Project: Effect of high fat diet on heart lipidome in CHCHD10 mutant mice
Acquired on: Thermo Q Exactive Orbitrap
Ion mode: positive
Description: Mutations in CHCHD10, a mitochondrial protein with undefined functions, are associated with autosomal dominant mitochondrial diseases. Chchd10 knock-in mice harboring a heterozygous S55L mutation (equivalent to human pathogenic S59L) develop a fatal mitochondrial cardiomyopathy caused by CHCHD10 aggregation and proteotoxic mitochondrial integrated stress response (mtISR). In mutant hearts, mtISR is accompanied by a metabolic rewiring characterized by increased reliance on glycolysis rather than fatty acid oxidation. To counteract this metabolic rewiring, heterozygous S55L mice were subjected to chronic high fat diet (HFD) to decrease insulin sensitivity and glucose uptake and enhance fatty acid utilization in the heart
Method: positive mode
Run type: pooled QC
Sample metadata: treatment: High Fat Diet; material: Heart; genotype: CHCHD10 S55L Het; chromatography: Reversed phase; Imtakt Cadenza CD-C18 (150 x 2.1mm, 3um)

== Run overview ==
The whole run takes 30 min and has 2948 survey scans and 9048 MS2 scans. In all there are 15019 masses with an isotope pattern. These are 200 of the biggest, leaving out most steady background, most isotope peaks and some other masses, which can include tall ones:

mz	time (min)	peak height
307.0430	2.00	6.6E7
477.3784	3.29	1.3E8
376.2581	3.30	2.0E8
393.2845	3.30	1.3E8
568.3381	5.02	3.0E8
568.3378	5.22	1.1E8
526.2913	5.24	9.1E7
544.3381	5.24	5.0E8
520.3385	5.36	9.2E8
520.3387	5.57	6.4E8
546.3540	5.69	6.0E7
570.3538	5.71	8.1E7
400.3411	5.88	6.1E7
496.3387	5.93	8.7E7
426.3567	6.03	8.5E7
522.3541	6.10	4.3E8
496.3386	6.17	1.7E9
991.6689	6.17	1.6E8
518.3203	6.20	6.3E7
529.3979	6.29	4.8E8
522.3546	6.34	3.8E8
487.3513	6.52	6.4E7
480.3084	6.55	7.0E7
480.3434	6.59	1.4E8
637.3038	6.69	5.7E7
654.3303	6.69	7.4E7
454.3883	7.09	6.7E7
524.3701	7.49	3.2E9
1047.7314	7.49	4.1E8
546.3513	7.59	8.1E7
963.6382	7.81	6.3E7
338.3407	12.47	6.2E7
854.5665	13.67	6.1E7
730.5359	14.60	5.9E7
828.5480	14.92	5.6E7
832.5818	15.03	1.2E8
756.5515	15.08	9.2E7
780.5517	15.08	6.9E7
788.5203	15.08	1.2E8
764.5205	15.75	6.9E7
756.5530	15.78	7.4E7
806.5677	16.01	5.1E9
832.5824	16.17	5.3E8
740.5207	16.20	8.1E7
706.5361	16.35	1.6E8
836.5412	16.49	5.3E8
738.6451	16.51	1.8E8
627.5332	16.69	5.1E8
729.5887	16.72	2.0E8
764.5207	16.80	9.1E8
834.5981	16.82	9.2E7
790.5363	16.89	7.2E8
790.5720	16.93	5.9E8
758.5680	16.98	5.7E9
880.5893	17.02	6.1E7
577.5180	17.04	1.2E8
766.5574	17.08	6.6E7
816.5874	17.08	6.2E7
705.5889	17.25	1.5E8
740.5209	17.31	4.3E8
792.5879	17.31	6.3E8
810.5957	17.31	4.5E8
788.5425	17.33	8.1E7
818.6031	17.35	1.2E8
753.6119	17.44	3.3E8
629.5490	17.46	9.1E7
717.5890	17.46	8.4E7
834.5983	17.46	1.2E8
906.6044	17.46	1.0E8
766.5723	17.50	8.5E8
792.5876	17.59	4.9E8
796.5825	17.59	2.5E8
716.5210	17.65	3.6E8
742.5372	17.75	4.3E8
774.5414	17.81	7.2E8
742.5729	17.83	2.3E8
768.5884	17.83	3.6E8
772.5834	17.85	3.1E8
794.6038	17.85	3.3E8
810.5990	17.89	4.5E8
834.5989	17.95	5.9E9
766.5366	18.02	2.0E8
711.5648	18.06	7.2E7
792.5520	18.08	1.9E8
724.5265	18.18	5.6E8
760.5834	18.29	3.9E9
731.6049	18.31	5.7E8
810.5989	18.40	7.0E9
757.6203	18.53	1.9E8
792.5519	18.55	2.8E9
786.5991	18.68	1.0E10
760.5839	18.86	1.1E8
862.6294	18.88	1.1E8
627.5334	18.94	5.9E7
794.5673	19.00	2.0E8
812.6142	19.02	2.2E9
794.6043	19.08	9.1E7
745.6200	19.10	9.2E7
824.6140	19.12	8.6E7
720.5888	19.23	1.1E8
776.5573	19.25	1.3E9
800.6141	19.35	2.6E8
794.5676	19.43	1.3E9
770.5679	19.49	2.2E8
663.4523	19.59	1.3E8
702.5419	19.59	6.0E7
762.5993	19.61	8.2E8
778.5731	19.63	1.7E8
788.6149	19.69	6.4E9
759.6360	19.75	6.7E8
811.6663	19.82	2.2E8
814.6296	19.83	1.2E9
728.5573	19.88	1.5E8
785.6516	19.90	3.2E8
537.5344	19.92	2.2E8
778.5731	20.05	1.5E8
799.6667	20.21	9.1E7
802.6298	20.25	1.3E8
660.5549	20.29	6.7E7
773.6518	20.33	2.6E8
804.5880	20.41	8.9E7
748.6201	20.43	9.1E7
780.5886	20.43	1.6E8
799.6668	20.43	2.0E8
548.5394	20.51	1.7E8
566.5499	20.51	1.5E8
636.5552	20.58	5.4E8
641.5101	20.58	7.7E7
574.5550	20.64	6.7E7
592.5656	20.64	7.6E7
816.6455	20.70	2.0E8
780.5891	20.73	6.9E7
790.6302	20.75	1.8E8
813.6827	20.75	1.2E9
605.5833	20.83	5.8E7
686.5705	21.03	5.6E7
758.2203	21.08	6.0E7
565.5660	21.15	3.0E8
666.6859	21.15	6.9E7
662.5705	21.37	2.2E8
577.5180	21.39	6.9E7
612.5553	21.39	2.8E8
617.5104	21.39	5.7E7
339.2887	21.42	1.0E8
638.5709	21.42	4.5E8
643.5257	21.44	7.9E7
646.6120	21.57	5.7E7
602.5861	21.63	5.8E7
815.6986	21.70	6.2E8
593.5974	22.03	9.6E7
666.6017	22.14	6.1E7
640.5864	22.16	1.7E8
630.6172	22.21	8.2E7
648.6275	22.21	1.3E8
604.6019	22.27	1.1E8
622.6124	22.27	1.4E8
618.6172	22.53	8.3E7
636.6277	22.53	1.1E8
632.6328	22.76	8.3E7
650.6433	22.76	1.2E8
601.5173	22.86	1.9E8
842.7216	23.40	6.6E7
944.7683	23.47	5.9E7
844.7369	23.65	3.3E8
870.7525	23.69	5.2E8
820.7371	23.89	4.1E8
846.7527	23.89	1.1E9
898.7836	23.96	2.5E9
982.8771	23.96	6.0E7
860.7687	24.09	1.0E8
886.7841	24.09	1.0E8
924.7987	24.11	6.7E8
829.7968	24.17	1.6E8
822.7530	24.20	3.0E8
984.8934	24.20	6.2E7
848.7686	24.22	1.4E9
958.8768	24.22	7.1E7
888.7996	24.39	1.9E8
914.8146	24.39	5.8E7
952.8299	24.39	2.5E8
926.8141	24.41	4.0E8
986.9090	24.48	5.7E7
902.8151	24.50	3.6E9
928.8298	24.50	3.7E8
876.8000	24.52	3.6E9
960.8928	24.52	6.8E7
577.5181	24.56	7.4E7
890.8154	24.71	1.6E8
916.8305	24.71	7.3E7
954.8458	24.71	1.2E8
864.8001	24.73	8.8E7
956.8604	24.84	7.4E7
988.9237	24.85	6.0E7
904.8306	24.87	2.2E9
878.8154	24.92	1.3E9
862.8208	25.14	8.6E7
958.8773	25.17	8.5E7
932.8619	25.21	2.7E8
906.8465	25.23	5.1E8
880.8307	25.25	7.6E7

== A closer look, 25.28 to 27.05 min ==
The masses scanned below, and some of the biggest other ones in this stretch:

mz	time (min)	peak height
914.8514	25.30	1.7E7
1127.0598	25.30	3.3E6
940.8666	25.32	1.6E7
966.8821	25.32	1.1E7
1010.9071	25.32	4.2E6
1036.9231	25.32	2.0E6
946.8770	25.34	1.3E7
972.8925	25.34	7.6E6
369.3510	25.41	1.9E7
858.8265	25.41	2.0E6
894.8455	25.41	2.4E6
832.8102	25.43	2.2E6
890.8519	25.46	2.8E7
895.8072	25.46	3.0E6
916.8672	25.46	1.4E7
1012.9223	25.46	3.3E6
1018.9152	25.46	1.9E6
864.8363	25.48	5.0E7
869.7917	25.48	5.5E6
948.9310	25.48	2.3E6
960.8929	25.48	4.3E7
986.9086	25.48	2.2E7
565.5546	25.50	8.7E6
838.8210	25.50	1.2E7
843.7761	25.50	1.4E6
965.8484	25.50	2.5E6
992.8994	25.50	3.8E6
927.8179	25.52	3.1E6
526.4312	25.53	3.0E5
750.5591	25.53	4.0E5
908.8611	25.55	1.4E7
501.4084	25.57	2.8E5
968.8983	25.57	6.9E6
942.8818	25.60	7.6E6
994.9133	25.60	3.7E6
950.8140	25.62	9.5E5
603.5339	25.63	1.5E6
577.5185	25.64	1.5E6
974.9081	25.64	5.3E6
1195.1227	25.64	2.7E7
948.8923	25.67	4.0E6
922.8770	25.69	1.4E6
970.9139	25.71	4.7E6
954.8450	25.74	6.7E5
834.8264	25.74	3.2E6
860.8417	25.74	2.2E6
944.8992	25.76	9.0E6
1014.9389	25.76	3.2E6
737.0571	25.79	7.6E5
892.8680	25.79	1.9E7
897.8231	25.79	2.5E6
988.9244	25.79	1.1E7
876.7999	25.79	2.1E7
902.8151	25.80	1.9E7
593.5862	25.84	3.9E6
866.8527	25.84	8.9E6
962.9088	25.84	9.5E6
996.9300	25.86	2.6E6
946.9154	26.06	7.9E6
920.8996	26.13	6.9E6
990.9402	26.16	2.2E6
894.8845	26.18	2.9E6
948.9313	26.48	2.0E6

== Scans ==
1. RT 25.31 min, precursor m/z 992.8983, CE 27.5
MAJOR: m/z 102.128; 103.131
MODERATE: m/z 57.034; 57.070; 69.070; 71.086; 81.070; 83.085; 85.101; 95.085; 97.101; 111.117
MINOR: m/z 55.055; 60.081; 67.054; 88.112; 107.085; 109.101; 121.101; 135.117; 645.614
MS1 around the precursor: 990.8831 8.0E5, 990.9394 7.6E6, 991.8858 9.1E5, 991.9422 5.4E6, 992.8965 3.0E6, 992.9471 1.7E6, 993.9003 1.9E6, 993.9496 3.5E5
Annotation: Tentative composition C65H118NO5+. This ion alone may not settle the call.
Peaks:
  111.117 C8H15+
  102.128 C6H16N+
  97.101 C7H13+
  95.085 C7H11+
  85.101 C6H13+
  83.085 C6H11+
  81.070 C6H9+
  71.086 C5H11+
  69.070 C5H9+
  57.070 C4H9+
  57.034 C3H5O+

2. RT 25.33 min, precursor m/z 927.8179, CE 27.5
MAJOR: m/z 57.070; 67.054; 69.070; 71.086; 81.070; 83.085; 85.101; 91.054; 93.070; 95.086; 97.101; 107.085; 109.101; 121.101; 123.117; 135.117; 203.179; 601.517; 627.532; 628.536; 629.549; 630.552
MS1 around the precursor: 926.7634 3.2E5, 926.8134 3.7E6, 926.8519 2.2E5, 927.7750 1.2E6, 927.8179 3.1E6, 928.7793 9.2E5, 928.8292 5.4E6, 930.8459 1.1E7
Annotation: Tentative composition C59H108NO6+.

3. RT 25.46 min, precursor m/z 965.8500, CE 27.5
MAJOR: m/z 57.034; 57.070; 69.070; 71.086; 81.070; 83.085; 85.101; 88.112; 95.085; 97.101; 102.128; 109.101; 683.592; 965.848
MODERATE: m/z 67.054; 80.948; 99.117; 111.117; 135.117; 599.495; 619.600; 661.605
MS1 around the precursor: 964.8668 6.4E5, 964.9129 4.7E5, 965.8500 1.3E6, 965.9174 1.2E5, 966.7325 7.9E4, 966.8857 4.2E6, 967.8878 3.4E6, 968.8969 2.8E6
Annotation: Tentative composition C63H113O6+. This ion alone may not settle the call.
Peaks:
  965.848 C63H113O6+ precursor
  619.600 C41H79O3+
  135.117 C10H15+
  111.117 C8H15+
  109.101 C8H13+
  99.117 C7H15+
  97.101 C7H13+
  95.085 C7H11+
  85.101 C6H13+
  83.085 C6H11+
  81.070 C6H9+
  71.086 C5H11+
  69.070 C5H9+
  67.054 C5H7+
  57.070 C4H9+
  57.034 C3H5O+

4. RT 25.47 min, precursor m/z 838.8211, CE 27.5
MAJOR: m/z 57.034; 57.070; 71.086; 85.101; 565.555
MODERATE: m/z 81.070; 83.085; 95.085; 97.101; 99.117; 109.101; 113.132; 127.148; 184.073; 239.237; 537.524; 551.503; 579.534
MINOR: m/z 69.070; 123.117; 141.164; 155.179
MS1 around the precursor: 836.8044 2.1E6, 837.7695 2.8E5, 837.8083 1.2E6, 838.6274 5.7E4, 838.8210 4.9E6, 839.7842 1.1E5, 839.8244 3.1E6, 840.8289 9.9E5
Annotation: Tentative composition C53H108NO5+.
Peaks:
  565.555 C37H73O3+
  537.524 C35H69O3+
  239.237 C16H31O+
  141.164 C10H21+
  127.148 C9H19+
  123.117 C9H15+
  113.132 C8H17+
  109.101 C8H13+
  99.117 C7H15+
  97.101 C7H13+
  95.085 C7H11+
  85.101 C6H13+
  83.085 C6H11+
  81.070 C6H9+
  71.086 C5H11+
  69.070 C5H9+
  57.070 C4H9+
  57.034 C3H5O+

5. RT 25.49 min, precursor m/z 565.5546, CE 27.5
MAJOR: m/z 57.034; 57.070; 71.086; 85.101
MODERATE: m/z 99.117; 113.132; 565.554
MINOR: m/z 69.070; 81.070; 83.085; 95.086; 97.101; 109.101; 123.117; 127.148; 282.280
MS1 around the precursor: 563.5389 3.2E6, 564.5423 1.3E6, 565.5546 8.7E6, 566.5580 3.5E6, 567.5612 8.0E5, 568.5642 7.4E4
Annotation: Appears at about the same time as scan 4, which has this ion among its fragments, so it may be a piece broken off in the ion source. Without that clue: Precursor ion composition C37H73O3+; no structure assigned.
Peaks:
  565.554 C37H73O3+ precursor
  113.132 C8H17+
  99.117 C7H15+
  95.086 C7H11+
  85.101 C6H13+
  71.086 C5H11+
  57.070 C4H9+
  57.034 C3H5O+

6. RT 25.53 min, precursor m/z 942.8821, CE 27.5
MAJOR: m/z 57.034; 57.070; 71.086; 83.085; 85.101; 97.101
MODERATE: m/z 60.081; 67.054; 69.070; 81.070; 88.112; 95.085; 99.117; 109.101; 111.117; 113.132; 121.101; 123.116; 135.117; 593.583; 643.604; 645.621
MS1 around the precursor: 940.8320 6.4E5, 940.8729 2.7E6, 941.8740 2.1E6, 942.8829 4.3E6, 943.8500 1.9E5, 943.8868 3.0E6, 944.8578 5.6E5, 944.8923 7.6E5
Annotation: Ion formula C61H116NO5+; adduct and structure open. This ion alone may not settle the call.
Peaks:
  135.117 C10H15+
  123.116 C9H15+
  121.101 C9H13+
  113.132 C8H17+
  111.117 C8H15+
  109.101 C8H13+
  99.117 C7H15+
  97.101 C7H13+
  95.085 C7H11+
  88.112 C5H14N+
  85.101 C6H13+
  83.085 C6H11+
  81.070 C6H9+
  71.086 C5H11+
  69.070 C5H9+
  67.054 C5H7+
  60.081 C3H10N+
  57.070 C4H9+
  57.034 C3H5O+

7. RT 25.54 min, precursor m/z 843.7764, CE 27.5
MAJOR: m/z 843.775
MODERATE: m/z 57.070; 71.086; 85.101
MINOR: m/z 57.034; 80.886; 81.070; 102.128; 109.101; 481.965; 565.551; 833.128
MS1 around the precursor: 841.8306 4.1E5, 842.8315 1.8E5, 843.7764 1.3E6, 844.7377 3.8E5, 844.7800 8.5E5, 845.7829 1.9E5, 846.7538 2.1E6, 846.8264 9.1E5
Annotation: Tentative composition C53H104NaO5+.
Peaks:
  843.775 C53H104NaO5+ precursor
  109.101 C8H13+
  85.101 C6H13+
  81.070 C6H9+
  71.086 C5H11+
  57.070 C4H9+
  57.034 C3H5O+

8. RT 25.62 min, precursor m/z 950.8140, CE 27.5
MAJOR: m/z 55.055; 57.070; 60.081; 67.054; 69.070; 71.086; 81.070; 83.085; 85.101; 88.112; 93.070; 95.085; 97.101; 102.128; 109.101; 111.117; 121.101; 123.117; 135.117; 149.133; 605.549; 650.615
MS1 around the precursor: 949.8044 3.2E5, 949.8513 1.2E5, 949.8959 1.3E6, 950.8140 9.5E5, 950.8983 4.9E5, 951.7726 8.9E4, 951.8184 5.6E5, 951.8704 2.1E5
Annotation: Ion formula C59H109NNaO6+; adduct and structure open. This ion alone may not settle the call.
Peaks:
  149.133 C11H17+
  135.117 C10H15+
  123.117 C9H15+
  121.101 C9H13+
  111.117 C8H15+
  109.101 C8H13+
  102.128 C6H16N+
  97.101 C7H13+
  95.085 C7H11+
  93.070 C7H9+
  88.112 C5H14N+
  85.101 C6H13+
  83.085 C6H11+
  81.070 C6H9+
  71.086 C5H11+
  69.070 C5H9+
  67.054 C5H7+
  60.081 C3H10N+
  57.070 C4H9+
  55.055 C4H7+

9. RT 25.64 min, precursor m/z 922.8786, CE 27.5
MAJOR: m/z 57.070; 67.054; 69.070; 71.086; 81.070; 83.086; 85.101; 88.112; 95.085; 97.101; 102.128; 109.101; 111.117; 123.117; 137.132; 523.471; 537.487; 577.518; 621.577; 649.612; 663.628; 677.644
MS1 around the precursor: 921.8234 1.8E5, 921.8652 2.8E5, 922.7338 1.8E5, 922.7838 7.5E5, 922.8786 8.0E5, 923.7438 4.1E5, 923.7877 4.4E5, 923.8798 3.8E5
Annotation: Ion formula C58H116NO6+; adduct and structure open. Class: Glycerolipids.
Peaks:
  677.644 C44H85O4+
  663.628 C43H83O4+
  649.612 C42H81O4+
  537.487 C34H65O4+
  523.471 C33H63O4+
  137.132 C10H17+
  123.117 C9H15+
  111.117 C8H15+
  109.101 C8H13+
  97.101 C7H13+
  95.085 C7H11+
  85.101 C6H13+
  83.086 C6H11+
  81.070 C6H9+
  71.086 C5H11+
  69.070 C5H9+
  67.054 C5H7+
  57.070 C4H9+

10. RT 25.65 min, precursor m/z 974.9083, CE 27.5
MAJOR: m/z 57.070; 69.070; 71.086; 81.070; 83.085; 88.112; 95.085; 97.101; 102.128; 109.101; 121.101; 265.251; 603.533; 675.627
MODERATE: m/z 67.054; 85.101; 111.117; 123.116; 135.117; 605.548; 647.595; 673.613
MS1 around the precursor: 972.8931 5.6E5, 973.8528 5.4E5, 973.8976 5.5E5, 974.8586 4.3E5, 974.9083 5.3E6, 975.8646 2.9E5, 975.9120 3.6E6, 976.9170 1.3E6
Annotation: Ion formula C62H120NO6+; adduct and structure open. Class: Glycerolipids.
Peaks:
  675.627 C44H83O4+
  673.613 C44H81O4+
  647.595 C42H79O4+
  605.548 C39H73O4+
  603.533 C39H71O4+
  265.251 C18H33O+
  135.117 C10H15+
  123.116 C9H15+
  121.101 C9H13+
  111.117 C8H15+
  109.101 C8H13+
  97.101 C7H13+
  95.085 C7H11+
  85.101 C6H13+
  83.085 C6H11+
  81.070 C6H9+
  71.086 C5H11+
  69.070 C5H9+
  67.054 C5H7+
  57.070 C4H9+

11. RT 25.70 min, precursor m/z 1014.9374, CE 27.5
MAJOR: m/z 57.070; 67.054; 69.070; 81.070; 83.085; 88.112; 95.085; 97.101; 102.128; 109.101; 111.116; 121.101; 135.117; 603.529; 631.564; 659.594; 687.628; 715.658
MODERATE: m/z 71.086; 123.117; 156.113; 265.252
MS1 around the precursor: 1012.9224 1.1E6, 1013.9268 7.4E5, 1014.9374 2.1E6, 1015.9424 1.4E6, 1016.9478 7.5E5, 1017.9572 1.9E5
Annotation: Tentative composition C65H124NO6+.
Peaks:
  715.658 C47H87O4+
  687.628 C45H83O4+
  631.564 C41H75O4+
  265.252 C18H33O+
  135.117 C10H15+
  123.117 C9H15+
  121.101 C9H13+
  111.116 C8H15+
  109.101 C8H13+
  97.101 C7H13+
  95.085 C7H11+
  83.085 C6H11+
  81.070 C6H9+
  71.086 C5H11+
  69.070 C5H9+
  67.054 C5H7+
  57.070 C4H9+

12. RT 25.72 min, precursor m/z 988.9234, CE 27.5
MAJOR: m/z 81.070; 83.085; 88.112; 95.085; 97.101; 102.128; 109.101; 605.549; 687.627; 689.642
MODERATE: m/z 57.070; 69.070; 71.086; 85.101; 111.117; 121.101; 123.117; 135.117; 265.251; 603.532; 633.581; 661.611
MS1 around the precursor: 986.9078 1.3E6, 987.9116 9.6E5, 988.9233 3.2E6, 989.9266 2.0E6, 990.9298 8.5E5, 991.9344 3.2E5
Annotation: Ion formula C63H122NO6+; adduct and structure open. Class: Glycerolipids.
Peaks:
  689.642 C45H85O4+
  687.627 C45H83O4+
  661.611 C43H81O4+
  633.581 C41H77O4+
  605.549 C39H73O4+
  603.532 C39H71O4+
  265.251 C18H33O+
  135.117 C10H15+
  123.117 C9H15+
  121.101 C9H13+
  111.117 C8H15+
  109.101 C8H13+
  97.101 C7H13+
  95.085 C7H11+
  85.101 C6H13+
  83.085 C6H11+
  81.070 C6H9+
  71.086 C5H11+
  69.070 C5H9+
  57.070 C4H9+

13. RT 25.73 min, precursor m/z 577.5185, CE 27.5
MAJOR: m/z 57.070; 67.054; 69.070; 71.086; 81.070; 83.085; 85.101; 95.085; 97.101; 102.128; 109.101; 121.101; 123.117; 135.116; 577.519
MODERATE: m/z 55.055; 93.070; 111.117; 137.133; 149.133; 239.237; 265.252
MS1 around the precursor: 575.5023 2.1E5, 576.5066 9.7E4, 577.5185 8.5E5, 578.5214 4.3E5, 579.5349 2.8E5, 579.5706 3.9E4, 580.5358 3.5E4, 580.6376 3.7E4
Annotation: Ion formula C37H69O4+; adduct and structure open. Class: Glycerolipids.
Peaks:
  577.519 C37H69O4+ precursor
  265.252 C18H33O+
  239.237 C16H31O+
  149.133 C11H17+
  137.133 C10H17+
  135.116 C10H15+
  123.117 C9H15+
  121.101 C9H13+
  111.117 C8H15+
  109.101 C8H13+
  97.101 C7H13+
  95.085 C7H11+
  93.070 C7H9+
  85.101 C6H13+
  83.085 C6H11+
  81.070 C6H9+
  71.086 C5H11+
  69.070 C5H9+
  67.054 C5H7+
  57.070 C4H9+
  55.055 C4H7+

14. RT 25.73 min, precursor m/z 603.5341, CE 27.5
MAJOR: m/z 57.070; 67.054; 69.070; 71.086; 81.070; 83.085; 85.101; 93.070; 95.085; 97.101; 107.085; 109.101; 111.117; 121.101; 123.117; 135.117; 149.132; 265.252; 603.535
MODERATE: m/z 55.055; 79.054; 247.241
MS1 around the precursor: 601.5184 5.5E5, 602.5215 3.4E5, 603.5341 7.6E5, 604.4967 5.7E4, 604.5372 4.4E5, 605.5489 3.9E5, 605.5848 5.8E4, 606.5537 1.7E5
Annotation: Ion formula C39H71O4+; adduct and structure open. Class: Glycerolipids.
Peaks:
  603.535 C39H71O4+ precursor
  265.252 C18H33O+
  247.241 C18H31+
  149.132 C11H17+
  135.117 C10H15+
  123.117 C9H15+
  121.101 C9H13+
  111.117 C8H15+
  109.101 C8H13+
  107.085 C8H11+
  97.101 C7H13+
  95.085 C7H11+
  93.070 C7H9+
  85.101 C6H13+
  83.085 C6H11+
  81.070 C6H9+
  79.054 C6H7+
  71.086 C5H11+
  69.070 C5H9+
  67.054 C5H7+
  57.070 C4H9+
  55.055 C4H7+

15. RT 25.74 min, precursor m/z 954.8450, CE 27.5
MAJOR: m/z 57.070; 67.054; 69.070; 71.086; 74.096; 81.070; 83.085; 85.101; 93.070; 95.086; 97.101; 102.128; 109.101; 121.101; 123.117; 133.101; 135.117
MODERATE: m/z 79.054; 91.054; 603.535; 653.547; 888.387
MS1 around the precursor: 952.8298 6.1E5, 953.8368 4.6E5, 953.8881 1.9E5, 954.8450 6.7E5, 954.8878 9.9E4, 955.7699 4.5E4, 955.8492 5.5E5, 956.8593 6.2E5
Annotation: Ion formula C61H112NO6+; adduct and structure open.
Peaks:
  653.547 C43H73O4+
  603.535 C39H71O4+
  135.117 C10H15+
  133.101 C10H13+
  123.117 C9H15+
  121.101 C9H13+
  109.101 C8H13+
  97.101 C7H13+
  95.086 C7H11+
  93.070 C7H9+
  91.054 C7H7+
  85.101 C6H13+
  83.085 C6H11+
  81.070 C6H9+
  79.054 C6H7+
  71.086 C5H11+
  69.070 C5H9+
  67.054 C5H7+
  57.070 C4H9+

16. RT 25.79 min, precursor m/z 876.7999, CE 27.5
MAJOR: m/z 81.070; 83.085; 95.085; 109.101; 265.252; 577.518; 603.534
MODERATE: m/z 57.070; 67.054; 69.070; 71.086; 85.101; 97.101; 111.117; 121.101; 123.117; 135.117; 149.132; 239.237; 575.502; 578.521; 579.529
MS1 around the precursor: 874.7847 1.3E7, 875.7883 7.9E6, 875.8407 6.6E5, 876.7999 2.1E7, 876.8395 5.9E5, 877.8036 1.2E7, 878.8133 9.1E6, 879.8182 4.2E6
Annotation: triacylglycerol; TG 52:2; C55H102O6; [M+NH4]+.
Peaks:
  603.534 C39H71O4+
  577.518 C37H69O4+
  575.502 C37H67O4+
  265.252 C18H33O+
  239.237 C16H31O+
  149.132 C11H17+
  135.117 C10H15+
  123.117 C9H15+
  121.101 C9H13+
  111.117 C8H15+
  109.101 C8H13+
  97.101 C7H13+
  95.085 C7H11+
  85.101 C6H13+
  83.085 C6H11+
  81.070 C6H9+
  71.086 C5H11+
  69.070 C5H9+
  67.054 C5H7+
  57.070 C4H9+

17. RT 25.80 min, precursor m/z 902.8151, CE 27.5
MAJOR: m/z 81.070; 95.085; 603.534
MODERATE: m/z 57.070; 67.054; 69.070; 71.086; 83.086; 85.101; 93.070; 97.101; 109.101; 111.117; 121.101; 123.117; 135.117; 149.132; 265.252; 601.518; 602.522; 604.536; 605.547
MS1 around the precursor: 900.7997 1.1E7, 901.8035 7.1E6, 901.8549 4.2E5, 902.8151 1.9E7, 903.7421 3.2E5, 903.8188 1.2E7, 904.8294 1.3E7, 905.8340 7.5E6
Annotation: [M+NH4]+ of TG 54:3, C57H104O6 (rule-based lipid annotation).
Peaks:
  605.547 C39H73O4+
  603.534 C39H71O4+
  601.518 C39H69O4+
  265.252 C18H33O+
  149.132 C11H17+
  135.117 C10H15+
  123.117 C9H15+
  121.101 C9H13+
  111.117 C8H15+
  109.101 C8H13+
  97.101 C7H13+
  95.085 C7H11+
  93.070 C7H9+
  85.101 C6H13+
  83.086 C6H11+
  81.070 C6H9+
  71.086 C5H11+
  69.070 C5H9+
  67.054 C5H7+
  57.070 C4H9+

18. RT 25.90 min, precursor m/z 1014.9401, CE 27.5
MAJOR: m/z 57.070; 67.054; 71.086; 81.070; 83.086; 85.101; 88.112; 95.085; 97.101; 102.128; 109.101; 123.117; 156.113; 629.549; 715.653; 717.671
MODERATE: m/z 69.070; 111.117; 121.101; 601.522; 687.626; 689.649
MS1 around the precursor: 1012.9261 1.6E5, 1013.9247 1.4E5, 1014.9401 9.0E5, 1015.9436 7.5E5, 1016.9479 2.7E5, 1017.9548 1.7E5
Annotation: Ion formula C65H124NO6+; adduct and structure open. Class: Glycerolipids.
Peaks:
  687.626 C45H83O4+
  629.549 C41H73O4+
  123.117 C9H15+
  121.101 C9H13+
  111.117 C8H15+
  109.101 C8H13+
  97.101 C7H13+
  95.085 C7H11+
  85.101 C6H13+
  83.086 C6H11+
  81.070 C6H9+
  71.086 C5H11+
  69.070 C5H9+
  67.054 C5H7+
  57.070 C4H9+

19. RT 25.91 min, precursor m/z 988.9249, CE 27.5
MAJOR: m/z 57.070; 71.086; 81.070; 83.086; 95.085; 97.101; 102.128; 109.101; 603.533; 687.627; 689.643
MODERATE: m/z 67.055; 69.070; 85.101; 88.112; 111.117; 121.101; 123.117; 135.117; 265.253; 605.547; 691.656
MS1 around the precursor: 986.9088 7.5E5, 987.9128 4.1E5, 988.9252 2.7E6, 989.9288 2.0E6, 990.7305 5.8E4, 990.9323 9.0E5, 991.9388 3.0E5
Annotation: Ion formula C63H122NO6+; adduct and structure open. Class: Glycerolipids.
Peaks:
  691.656 C45H87O4+
  689.643 C45H85O4+
  687.627 C45H83O4+
  605.547 C39H73O4+
  603.533 C39H71O4+
  265.253 C18H33O+
  135.117 C10H15+
  123.117 C9H15+
  121.101 C9H13+
  111.117 C8H15+
  109.101 C8H13+
  97.101 C7H13+
  95.085 C7H11+
  85.101 C6H13+
  83.086 C6H11+
  81.070 C6H9+
  71.086 C5H11+
  69.070 C5H9+
  67.055 C5H7+
  57.070 C4H9+

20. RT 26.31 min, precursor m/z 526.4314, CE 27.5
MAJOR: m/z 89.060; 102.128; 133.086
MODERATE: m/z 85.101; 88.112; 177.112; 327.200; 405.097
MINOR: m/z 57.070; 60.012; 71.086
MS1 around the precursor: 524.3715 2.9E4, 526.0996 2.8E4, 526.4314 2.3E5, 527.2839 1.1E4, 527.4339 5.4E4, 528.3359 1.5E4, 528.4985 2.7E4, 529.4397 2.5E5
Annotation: Ion formula C27H60NO8+; adduct and structure open. Class: Organooxygen compounds.
Peaks:
  327.200 C14H31O8+
  85.101 C6H13+
  71.086 C5H11+
  57.070 C4H9+

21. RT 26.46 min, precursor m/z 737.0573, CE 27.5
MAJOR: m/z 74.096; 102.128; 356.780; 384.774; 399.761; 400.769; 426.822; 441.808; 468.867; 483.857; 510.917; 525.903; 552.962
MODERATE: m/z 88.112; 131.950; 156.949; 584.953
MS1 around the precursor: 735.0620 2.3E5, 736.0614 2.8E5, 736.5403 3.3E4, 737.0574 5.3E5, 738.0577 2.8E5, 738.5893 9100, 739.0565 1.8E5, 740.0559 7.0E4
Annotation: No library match. No formula scored well. Low-mass fragments fit 102.128 C6H16N+, 88.112 C5H14N+, 74.096 C4H12N+.

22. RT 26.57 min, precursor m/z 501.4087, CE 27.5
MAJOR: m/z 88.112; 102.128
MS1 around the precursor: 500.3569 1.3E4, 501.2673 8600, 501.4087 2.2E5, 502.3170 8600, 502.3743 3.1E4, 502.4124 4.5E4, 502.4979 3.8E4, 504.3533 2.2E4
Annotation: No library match. Candidate ion formulas, none certain: C28H57N2O3S+ 0.18. Low-mass fragments fit 102.128 C6H16N+, 88.112 C5H14N+.

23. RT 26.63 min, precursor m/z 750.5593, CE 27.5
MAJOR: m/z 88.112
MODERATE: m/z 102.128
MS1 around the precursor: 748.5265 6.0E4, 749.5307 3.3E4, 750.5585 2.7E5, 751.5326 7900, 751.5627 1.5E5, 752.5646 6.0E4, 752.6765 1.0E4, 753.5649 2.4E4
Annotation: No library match. No formula scored well. Low-mass fragments fit 102.128 C6H16N+, 88.112 C5H14N+.

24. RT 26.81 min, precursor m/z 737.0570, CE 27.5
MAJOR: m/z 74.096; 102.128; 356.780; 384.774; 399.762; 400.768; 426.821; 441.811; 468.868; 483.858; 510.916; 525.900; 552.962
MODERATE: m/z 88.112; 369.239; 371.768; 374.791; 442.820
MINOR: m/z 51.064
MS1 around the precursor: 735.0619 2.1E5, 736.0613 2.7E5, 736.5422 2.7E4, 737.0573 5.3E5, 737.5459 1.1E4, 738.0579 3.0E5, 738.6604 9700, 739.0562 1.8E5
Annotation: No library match. No formula scored well. Low-mass fragments fit 102.128 C6H16N+, 88.112 C5H14N+, 74.096 C4H12N+.

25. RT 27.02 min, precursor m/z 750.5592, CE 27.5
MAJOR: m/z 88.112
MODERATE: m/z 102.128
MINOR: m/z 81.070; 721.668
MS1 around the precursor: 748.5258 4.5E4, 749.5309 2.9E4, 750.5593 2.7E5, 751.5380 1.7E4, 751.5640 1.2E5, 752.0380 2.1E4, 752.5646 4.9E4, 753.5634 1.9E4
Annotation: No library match. No formula scored well. Low-mass fragments fit 102.128 C6H16N+, 88.112 C5H14N+.

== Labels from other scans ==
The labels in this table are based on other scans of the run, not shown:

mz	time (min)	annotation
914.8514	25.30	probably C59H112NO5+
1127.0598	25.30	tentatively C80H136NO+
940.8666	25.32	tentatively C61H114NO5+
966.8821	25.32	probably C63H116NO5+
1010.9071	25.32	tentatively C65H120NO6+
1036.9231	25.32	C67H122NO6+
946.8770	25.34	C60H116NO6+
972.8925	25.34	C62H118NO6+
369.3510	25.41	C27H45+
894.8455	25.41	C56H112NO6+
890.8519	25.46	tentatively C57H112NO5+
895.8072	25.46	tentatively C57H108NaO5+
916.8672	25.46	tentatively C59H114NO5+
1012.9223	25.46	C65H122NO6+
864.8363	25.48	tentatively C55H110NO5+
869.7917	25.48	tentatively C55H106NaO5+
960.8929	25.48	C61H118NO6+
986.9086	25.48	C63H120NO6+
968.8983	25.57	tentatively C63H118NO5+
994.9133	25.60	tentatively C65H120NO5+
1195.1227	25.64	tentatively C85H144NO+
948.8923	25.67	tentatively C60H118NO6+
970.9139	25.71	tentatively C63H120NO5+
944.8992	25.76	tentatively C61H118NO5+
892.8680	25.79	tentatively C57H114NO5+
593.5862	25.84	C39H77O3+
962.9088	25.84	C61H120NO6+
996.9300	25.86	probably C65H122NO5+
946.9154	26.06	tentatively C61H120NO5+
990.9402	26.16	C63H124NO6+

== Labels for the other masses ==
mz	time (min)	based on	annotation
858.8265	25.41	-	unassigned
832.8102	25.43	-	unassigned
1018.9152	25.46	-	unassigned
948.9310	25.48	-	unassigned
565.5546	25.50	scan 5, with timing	C37H73O3+, probably an in-source fragment of the molecule that gives 838.8210 (tentatively C53H108NO5+)
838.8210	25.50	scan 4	tentatively C53H108NO5+
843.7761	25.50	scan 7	tentatively C53H104NaO5+
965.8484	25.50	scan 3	tentatively C63H113O6+
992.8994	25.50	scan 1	tentatively C65H118NO5+
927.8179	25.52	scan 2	perhaps an isotope peak of C59H108NO6+
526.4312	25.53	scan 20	C27H60NO8+
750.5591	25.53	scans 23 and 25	unassigned
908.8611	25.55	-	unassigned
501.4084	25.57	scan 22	unassigned
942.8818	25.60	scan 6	probably C61H116NO5+
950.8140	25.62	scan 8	probably C59H109NNaO6+
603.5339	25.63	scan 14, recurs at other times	C39H71O4+ (perhaps background, or a peak's tail)
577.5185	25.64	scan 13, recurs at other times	C37H69O4+ (perhaps background, or a peak's tail)
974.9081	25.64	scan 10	C62H120NO6+
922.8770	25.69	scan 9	C58H116NO6+
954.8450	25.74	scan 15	C61H112NO6+
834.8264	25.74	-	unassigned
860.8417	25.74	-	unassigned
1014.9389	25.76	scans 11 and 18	tentatively C65H124NO6+
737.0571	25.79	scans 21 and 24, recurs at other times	unassigned (perhaps background, or a peak's tail)
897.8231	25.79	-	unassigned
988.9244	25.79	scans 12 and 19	C63H122NO6+
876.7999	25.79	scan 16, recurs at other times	TG 52:2, C55H102O6 [M+NH4]+ (perhaps background, or a peak's tail)
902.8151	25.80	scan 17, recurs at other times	TG 54:3, C57H104O6 [M+NH4]+ (perhaps background, or a peak's tail)
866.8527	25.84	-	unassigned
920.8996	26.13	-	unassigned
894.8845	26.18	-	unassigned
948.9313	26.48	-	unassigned